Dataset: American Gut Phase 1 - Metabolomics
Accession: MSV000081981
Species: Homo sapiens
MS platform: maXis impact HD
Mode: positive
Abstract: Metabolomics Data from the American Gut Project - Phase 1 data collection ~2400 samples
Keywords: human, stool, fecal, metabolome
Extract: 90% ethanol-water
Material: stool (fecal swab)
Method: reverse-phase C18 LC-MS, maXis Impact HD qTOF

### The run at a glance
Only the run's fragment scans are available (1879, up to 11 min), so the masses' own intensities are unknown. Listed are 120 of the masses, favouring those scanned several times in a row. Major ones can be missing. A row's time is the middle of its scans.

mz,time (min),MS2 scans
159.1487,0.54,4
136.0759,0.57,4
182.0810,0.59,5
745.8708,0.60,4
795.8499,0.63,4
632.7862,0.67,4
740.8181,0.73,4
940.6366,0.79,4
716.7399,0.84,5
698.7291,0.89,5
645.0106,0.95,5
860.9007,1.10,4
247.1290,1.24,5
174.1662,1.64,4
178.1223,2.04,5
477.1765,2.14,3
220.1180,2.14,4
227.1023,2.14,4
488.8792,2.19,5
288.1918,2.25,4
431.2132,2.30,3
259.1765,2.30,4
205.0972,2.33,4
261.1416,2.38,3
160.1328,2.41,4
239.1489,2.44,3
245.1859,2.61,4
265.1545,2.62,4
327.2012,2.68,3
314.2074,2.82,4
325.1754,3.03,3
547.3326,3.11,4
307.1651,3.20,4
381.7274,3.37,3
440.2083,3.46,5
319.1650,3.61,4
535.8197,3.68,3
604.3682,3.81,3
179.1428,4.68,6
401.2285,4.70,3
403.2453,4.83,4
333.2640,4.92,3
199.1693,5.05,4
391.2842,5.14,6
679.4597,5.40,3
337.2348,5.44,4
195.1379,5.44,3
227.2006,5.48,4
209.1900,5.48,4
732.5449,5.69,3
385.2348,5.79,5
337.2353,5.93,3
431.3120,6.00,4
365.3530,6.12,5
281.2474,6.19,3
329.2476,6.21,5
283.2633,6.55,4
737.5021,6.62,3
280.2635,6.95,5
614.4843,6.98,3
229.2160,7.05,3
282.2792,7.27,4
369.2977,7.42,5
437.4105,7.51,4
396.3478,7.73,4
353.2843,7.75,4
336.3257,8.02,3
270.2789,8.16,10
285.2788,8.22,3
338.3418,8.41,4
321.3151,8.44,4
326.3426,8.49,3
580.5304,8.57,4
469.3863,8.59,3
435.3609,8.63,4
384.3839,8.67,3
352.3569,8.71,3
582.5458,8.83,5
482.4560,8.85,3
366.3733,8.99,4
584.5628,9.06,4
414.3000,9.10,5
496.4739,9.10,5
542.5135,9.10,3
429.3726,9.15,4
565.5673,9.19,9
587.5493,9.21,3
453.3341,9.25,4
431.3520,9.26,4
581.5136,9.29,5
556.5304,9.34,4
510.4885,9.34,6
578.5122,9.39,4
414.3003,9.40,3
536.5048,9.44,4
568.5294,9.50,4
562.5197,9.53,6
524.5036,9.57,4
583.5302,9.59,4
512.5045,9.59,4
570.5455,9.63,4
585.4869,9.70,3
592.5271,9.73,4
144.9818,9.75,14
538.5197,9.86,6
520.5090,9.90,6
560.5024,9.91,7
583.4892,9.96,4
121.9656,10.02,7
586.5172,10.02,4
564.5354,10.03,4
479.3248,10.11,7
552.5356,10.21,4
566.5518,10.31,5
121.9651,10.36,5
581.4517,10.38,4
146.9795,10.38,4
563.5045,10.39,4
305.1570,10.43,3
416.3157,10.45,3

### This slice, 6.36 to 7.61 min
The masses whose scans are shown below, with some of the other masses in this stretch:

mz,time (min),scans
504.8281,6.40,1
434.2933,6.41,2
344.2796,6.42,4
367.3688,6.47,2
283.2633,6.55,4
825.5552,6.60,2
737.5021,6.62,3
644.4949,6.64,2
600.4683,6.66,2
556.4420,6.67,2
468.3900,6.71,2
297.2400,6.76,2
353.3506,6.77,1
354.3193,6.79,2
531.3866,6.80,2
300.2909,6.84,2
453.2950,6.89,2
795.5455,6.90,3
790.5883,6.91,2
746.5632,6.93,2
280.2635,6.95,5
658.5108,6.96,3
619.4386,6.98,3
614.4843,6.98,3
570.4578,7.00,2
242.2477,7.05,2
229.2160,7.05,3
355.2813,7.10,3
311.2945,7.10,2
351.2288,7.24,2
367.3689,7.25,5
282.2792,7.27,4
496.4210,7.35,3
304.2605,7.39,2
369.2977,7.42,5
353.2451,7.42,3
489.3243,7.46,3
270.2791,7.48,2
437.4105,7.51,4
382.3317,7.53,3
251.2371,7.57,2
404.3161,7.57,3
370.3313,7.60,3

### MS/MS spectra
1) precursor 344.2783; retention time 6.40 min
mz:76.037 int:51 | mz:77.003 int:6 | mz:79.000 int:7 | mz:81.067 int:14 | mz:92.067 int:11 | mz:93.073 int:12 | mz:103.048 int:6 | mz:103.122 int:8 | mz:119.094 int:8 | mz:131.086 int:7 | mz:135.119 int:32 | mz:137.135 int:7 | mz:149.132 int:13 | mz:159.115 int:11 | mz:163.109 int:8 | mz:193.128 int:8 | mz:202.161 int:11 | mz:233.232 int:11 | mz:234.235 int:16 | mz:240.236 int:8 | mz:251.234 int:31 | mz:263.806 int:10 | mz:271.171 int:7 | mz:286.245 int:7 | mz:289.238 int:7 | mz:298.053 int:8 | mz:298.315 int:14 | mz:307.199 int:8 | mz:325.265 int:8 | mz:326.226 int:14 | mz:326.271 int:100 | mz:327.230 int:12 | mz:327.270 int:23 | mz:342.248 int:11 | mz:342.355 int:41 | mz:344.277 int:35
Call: Best ion formula, uncertain: C19H38NO4+. Much of the strong signal is not assigned to this ion.

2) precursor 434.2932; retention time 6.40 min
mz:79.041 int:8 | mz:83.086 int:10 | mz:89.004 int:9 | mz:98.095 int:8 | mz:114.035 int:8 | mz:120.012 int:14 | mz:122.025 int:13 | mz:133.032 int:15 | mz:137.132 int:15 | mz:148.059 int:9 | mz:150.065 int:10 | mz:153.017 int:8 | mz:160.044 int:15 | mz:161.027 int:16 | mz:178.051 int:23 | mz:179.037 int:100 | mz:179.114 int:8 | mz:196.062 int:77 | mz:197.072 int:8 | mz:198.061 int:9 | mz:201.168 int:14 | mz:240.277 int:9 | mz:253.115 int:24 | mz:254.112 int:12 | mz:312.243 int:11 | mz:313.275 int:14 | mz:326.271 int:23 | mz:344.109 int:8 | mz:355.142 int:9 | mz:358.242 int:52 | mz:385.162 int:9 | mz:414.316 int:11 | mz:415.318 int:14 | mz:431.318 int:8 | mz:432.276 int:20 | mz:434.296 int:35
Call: Best ion formula, uncertain: C22H44NO5S+.

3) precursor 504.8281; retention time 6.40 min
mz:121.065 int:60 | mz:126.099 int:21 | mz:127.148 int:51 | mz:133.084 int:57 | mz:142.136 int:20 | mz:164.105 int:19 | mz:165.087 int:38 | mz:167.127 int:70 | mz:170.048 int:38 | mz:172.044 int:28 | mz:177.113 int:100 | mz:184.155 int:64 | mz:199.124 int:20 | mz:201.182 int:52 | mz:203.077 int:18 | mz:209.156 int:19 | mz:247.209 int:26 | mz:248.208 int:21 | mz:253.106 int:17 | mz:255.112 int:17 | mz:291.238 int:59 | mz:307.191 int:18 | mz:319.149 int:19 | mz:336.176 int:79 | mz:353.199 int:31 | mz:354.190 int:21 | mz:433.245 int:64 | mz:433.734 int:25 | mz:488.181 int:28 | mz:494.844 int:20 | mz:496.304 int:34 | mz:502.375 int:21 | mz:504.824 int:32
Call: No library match. Formula: undetermined. Low-mass fragments fit 127.148 C9H19+, 121.065 C8H9O+.

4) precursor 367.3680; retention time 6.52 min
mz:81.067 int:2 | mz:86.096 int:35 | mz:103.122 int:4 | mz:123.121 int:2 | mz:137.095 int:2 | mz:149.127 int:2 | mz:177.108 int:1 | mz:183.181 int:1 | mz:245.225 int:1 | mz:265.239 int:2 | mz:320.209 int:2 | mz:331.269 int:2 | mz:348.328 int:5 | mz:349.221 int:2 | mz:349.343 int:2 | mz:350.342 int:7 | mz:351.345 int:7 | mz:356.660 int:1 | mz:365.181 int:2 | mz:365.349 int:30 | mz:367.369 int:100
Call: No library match. Formula: undetermined. Low-mass fragments fit 103.122 C5H15N2+, 86.096 C5H12N+. Often a marker: 86.096 (leucine or isoleucine immonium); isomers are possible.

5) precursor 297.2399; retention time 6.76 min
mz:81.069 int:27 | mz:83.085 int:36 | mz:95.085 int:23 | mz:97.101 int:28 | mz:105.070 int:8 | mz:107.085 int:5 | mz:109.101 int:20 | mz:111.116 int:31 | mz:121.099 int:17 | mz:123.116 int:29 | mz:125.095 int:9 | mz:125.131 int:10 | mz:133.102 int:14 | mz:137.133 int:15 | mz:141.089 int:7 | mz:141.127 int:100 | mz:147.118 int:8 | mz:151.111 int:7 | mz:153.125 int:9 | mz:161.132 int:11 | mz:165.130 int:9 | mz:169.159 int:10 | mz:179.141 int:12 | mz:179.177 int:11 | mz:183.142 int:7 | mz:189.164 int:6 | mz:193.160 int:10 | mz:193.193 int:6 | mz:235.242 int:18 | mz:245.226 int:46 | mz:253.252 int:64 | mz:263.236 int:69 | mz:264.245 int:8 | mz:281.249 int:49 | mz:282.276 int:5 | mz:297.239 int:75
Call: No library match. Formula: undetermined. Low-mass fragments fit 141.127 C9H17O+, 125.095 C8H13O+, 123.116 C9H15+, 111.116 C8H15+, 97.101 C7H13+, 95.085 C7H11+, 83.085 C6H11+, 81.069 C6H9+.

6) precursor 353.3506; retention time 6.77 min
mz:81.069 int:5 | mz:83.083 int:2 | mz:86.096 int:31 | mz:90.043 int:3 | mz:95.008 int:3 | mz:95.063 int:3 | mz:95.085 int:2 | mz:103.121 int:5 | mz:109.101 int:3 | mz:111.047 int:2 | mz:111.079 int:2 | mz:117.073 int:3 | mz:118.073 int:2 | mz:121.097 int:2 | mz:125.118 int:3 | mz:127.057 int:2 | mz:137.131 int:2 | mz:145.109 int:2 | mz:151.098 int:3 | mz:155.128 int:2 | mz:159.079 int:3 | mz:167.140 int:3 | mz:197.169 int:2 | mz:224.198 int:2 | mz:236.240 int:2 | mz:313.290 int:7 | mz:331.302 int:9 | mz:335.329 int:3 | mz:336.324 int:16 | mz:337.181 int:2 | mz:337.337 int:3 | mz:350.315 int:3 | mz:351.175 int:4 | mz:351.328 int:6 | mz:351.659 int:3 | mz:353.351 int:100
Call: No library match. Formula: undetermined. Low-mass fragments fit 121.097 C4H13N2O2+, 109.101 C8H13+, 95.085 C7H11+, 86.096 C5H12N+. Often a marker: 86.096 (leucine or isoleucine immonium); isomers are possible.

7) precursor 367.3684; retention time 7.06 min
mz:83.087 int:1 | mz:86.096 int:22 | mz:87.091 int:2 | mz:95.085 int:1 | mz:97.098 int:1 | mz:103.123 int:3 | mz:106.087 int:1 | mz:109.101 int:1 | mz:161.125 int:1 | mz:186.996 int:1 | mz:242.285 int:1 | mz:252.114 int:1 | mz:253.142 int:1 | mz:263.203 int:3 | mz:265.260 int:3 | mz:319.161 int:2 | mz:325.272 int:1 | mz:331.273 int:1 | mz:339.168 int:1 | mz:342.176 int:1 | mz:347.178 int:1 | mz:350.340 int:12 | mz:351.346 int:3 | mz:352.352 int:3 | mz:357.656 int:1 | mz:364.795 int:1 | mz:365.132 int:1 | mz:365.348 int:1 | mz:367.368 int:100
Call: C23H47N2O+; most likely C23H46N2O as [M+H]+. No structure assigned. Estimated probability 0.96. Class: Fatty Acyls.
Fragment ions: 367.368: precursor; 350.340: C23H44NO+ (loss of NH3); 109.101: C8H13+; 103.123: C5H15N2+; 95.085: C7H11+; 87.091: C4H11N2+; 86.096: C5H12N+

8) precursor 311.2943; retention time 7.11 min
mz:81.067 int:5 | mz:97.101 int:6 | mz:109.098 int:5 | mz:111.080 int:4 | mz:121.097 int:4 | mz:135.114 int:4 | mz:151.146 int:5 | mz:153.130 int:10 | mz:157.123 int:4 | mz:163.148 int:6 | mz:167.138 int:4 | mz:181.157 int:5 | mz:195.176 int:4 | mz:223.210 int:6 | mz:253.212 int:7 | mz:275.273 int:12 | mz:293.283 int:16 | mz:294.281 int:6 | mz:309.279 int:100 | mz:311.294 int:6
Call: C20H39O2+; most likely C20H38O2 as [M+H]+. No structure assigned.

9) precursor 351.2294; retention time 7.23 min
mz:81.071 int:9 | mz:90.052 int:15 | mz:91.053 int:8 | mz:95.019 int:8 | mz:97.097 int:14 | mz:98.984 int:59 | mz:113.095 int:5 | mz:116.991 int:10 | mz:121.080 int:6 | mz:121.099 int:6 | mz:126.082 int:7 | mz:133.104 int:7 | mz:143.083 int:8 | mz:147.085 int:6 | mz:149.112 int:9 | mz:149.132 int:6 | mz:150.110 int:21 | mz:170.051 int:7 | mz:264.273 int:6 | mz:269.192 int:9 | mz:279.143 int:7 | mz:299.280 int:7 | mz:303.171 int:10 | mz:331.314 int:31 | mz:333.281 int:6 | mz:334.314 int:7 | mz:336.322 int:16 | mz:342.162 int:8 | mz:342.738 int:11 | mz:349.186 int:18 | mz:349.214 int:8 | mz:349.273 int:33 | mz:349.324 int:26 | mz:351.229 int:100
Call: Best ion formula, uncertain: C22H32NaO2+. This ion alone may not settle the call.

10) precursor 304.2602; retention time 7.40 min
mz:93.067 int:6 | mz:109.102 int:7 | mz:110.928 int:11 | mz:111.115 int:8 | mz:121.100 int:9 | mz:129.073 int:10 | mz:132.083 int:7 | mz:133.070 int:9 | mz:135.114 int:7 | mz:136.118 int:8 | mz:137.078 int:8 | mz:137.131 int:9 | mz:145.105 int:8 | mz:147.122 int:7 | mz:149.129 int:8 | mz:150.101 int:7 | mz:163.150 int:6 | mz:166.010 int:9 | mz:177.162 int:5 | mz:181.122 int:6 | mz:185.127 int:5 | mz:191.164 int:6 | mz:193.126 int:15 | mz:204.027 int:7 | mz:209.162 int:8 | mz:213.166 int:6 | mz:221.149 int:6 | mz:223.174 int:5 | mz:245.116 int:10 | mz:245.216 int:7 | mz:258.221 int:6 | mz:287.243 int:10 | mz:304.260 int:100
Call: Best ion formula, uncertain: C18H35NNaO+. This ion alone may not settle the call.

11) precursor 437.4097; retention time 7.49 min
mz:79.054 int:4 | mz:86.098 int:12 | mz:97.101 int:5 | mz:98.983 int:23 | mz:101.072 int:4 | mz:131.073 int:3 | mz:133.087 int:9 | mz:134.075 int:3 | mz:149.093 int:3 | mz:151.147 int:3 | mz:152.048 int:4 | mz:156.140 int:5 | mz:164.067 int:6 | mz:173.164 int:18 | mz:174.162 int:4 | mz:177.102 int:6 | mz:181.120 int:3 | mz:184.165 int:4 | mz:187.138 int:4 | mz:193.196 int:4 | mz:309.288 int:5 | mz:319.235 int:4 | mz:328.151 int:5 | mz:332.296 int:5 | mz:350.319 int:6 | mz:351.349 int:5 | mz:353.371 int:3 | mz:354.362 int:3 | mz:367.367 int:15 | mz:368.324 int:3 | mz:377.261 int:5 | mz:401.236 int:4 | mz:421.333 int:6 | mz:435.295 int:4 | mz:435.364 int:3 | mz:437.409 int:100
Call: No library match. Formula: undetermined. Low-mass fragments fit 173.164 C9H21N2O+, 151.147 C11H19+, 79.054 C6H7+.

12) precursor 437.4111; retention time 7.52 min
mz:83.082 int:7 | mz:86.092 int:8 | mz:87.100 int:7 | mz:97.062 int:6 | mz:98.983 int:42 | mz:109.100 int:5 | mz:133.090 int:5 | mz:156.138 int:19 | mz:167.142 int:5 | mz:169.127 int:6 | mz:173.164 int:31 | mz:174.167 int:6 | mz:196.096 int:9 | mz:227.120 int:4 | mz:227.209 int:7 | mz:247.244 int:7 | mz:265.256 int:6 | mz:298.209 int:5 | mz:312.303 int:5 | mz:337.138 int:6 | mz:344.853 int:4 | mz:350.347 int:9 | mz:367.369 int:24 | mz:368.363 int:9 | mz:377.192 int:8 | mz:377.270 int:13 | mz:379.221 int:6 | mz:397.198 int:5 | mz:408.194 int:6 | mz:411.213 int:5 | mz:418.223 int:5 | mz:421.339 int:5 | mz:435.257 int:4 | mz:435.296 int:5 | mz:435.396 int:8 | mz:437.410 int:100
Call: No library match. Formula: undetermined. Low-mass fragments fit 167.142 C11H19O+, 109.100 C8H13+.

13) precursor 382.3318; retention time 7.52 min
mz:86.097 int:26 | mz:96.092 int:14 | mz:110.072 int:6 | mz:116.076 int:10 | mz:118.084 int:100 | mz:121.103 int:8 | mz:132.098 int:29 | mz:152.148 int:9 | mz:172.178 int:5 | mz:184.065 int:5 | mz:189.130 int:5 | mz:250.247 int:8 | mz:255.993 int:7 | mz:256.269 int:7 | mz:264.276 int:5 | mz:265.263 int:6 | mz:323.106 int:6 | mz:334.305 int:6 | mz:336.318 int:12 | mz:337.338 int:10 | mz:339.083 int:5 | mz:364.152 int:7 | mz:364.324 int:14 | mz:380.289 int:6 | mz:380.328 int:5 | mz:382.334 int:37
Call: The ion is C23H44NO3+. A better scan would help confirm this. Much of the strong signal is not assigned to this ion.

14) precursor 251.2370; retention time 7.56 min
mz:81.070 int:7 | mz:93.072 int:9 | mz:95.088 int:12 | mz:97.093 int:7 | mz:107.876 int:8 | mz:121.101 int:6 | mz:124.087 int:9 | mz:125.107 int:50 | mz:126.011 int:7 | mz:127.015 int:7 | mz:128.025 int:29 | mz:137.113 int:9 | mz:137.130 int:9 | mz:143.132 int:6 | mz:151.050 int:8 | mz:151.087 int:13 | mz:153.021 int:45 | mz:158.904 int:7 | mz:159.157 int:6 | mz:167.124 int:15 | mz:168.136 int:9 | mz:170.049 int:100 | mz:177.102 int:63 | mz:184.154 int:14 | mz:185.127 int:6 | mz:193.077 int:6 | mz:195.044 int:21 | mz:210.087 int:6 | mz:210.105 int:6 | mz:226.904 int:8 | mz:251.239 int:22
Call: The ion is C17H31O+. A better scan would help confirm this. Much of the strong signal is not assigned to this ion.

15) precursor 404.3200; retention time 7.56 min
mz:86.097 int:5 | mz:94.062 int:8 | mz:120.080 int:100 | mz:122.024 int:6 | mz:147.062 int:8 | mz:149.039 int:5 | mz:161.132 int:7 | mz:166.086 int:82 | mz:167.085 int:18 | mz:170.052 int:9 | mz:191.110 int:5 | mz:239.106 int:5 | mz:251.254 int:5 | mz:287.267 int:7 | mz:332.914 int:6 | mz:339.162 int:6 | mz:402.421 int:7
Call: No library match. Formula: undetermined. Low-mass fragments fit 167.085 C13H11+, 161.132 C12H17+.

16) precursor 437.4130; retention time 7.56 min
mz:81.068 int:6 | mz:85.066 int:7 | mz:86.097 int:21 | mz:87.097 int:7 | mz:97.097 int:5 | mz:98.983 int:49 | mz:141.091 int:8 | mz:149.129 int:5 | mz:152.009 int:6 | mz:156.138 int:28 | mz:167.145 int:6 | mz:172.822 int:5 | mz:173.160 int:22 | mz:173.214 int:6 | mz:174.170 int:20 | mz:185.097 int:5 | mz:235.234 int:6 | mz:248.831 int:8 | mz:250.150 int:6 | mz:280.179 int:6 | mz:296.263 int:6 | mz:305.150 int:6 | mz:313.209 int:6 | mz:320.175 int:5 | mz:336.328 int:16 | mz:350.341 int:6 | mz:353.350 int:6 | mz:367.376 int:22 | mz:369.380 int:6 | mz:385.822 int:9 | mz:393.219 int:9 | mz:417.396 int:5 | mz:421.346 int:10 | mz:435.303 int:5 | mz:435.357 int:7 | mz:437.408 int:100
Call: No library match. Formula: undetermined. Low-mass fragments fit 174.170 C7H20N5+, 141.091 C8H13O2+.

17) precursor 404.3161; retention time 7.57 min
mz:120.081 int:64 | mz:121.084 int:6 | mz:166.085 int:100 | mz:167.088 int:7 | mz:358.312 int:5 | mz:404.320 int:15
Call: Likely Phe-C16:0, CCCCCCCCCCCCCCCC(=O)NC(Cc1ccccc1)C(=O)O or a close isomer (C25H41NO3, [M+H]+). Estimated probability 0.87.
Fragment ions: 166.085: C9H12NO2+; 120.081: C8H10N+

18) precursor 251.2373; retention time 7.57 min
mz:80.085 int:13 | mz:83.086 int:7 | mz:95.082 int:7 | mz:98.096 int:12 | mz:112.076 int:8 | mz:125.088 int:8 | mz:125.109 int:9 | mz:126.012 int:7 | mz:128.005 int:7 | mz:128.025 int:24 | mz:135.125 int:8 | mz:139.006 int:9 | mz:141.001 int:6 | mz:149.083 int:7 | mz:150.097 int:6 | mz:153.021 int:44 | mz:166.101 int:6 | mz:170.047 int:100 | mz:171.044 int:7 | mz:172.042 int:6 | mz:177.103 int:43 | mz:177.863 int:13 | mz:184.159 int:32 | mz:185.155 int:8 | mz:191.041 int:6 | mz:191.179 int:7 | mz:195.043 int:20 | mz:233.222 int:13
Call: Best ion formula, uncertain: C17H31O+. A better scan would help confirm this. Much of the strong signal is not assigned to this ion.

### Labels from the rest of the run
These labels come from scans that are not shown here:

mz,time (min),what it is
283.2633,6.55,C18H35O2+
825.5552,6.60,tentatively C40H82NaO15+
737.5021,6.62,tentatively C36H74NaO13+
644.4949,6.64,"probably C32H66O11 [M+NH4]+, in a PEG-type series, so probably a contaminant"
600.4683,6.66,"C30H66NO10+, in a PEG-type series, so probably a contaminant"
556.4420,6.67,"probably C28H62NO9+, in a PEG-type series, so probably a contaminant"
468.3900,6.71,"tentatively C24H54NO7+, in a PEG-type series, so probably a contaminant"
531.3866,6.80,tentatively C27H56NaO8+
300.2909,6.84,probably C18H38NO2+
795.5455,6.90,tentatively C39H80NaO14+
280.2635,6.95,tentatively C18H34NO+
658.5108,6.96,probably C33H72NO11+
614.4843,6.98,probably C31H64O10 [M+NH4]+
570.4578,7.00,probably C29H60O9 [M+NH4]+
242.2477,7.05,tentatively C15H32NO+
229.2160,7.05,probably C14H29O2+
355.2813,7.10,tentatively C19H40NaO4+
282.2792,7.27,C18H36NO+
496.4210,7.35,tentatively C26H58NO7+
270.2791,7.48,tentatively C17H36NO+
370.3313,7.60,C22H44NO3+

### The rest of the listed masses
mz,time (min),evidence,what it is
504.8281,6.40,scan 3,not assigned
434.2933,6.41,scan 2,tentatively C22H44NO5S+
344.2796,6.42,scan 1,tentatively C19H38NO4+ (the spectrum may be mixed)
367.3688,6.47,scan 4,not assigned
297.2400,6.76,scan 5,not assigned
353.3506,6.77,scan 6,not assigned
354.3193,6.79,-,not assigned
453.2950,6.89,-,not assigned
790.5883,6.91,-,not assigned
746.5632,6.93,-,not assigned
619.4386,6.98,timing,probably [M+Na]+ of the molecule that gives 614.4843 (C31H64O10)
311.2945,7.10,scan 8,probably C20H38O2 [M+H]+
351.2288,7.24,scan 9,tentatively C22H32NaO2+
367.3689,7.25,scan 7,probably C23H46N2O [M+H]+
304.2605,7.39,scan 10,tentatively C18H35NNaO+
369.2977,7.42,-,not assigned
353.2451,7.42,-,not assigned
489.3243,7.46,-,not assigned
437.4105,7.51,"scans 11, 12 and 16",not assigned
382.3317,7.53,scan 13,probably C23H44NO3+ (the spectrum may be mixed)
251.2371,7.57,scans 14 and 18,probably C17H31O+ (the spectrum may be mixed)
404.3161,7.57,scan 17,"likely Phe-C16:0 or an isomer, C25H41NO3 [M+H]+"

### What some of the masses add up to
- At 6.98 min, 2 masses probably come from one molecule, C31H64O10: 614.4843 [M+NH4]+ and 619.4386 [M+Na]+.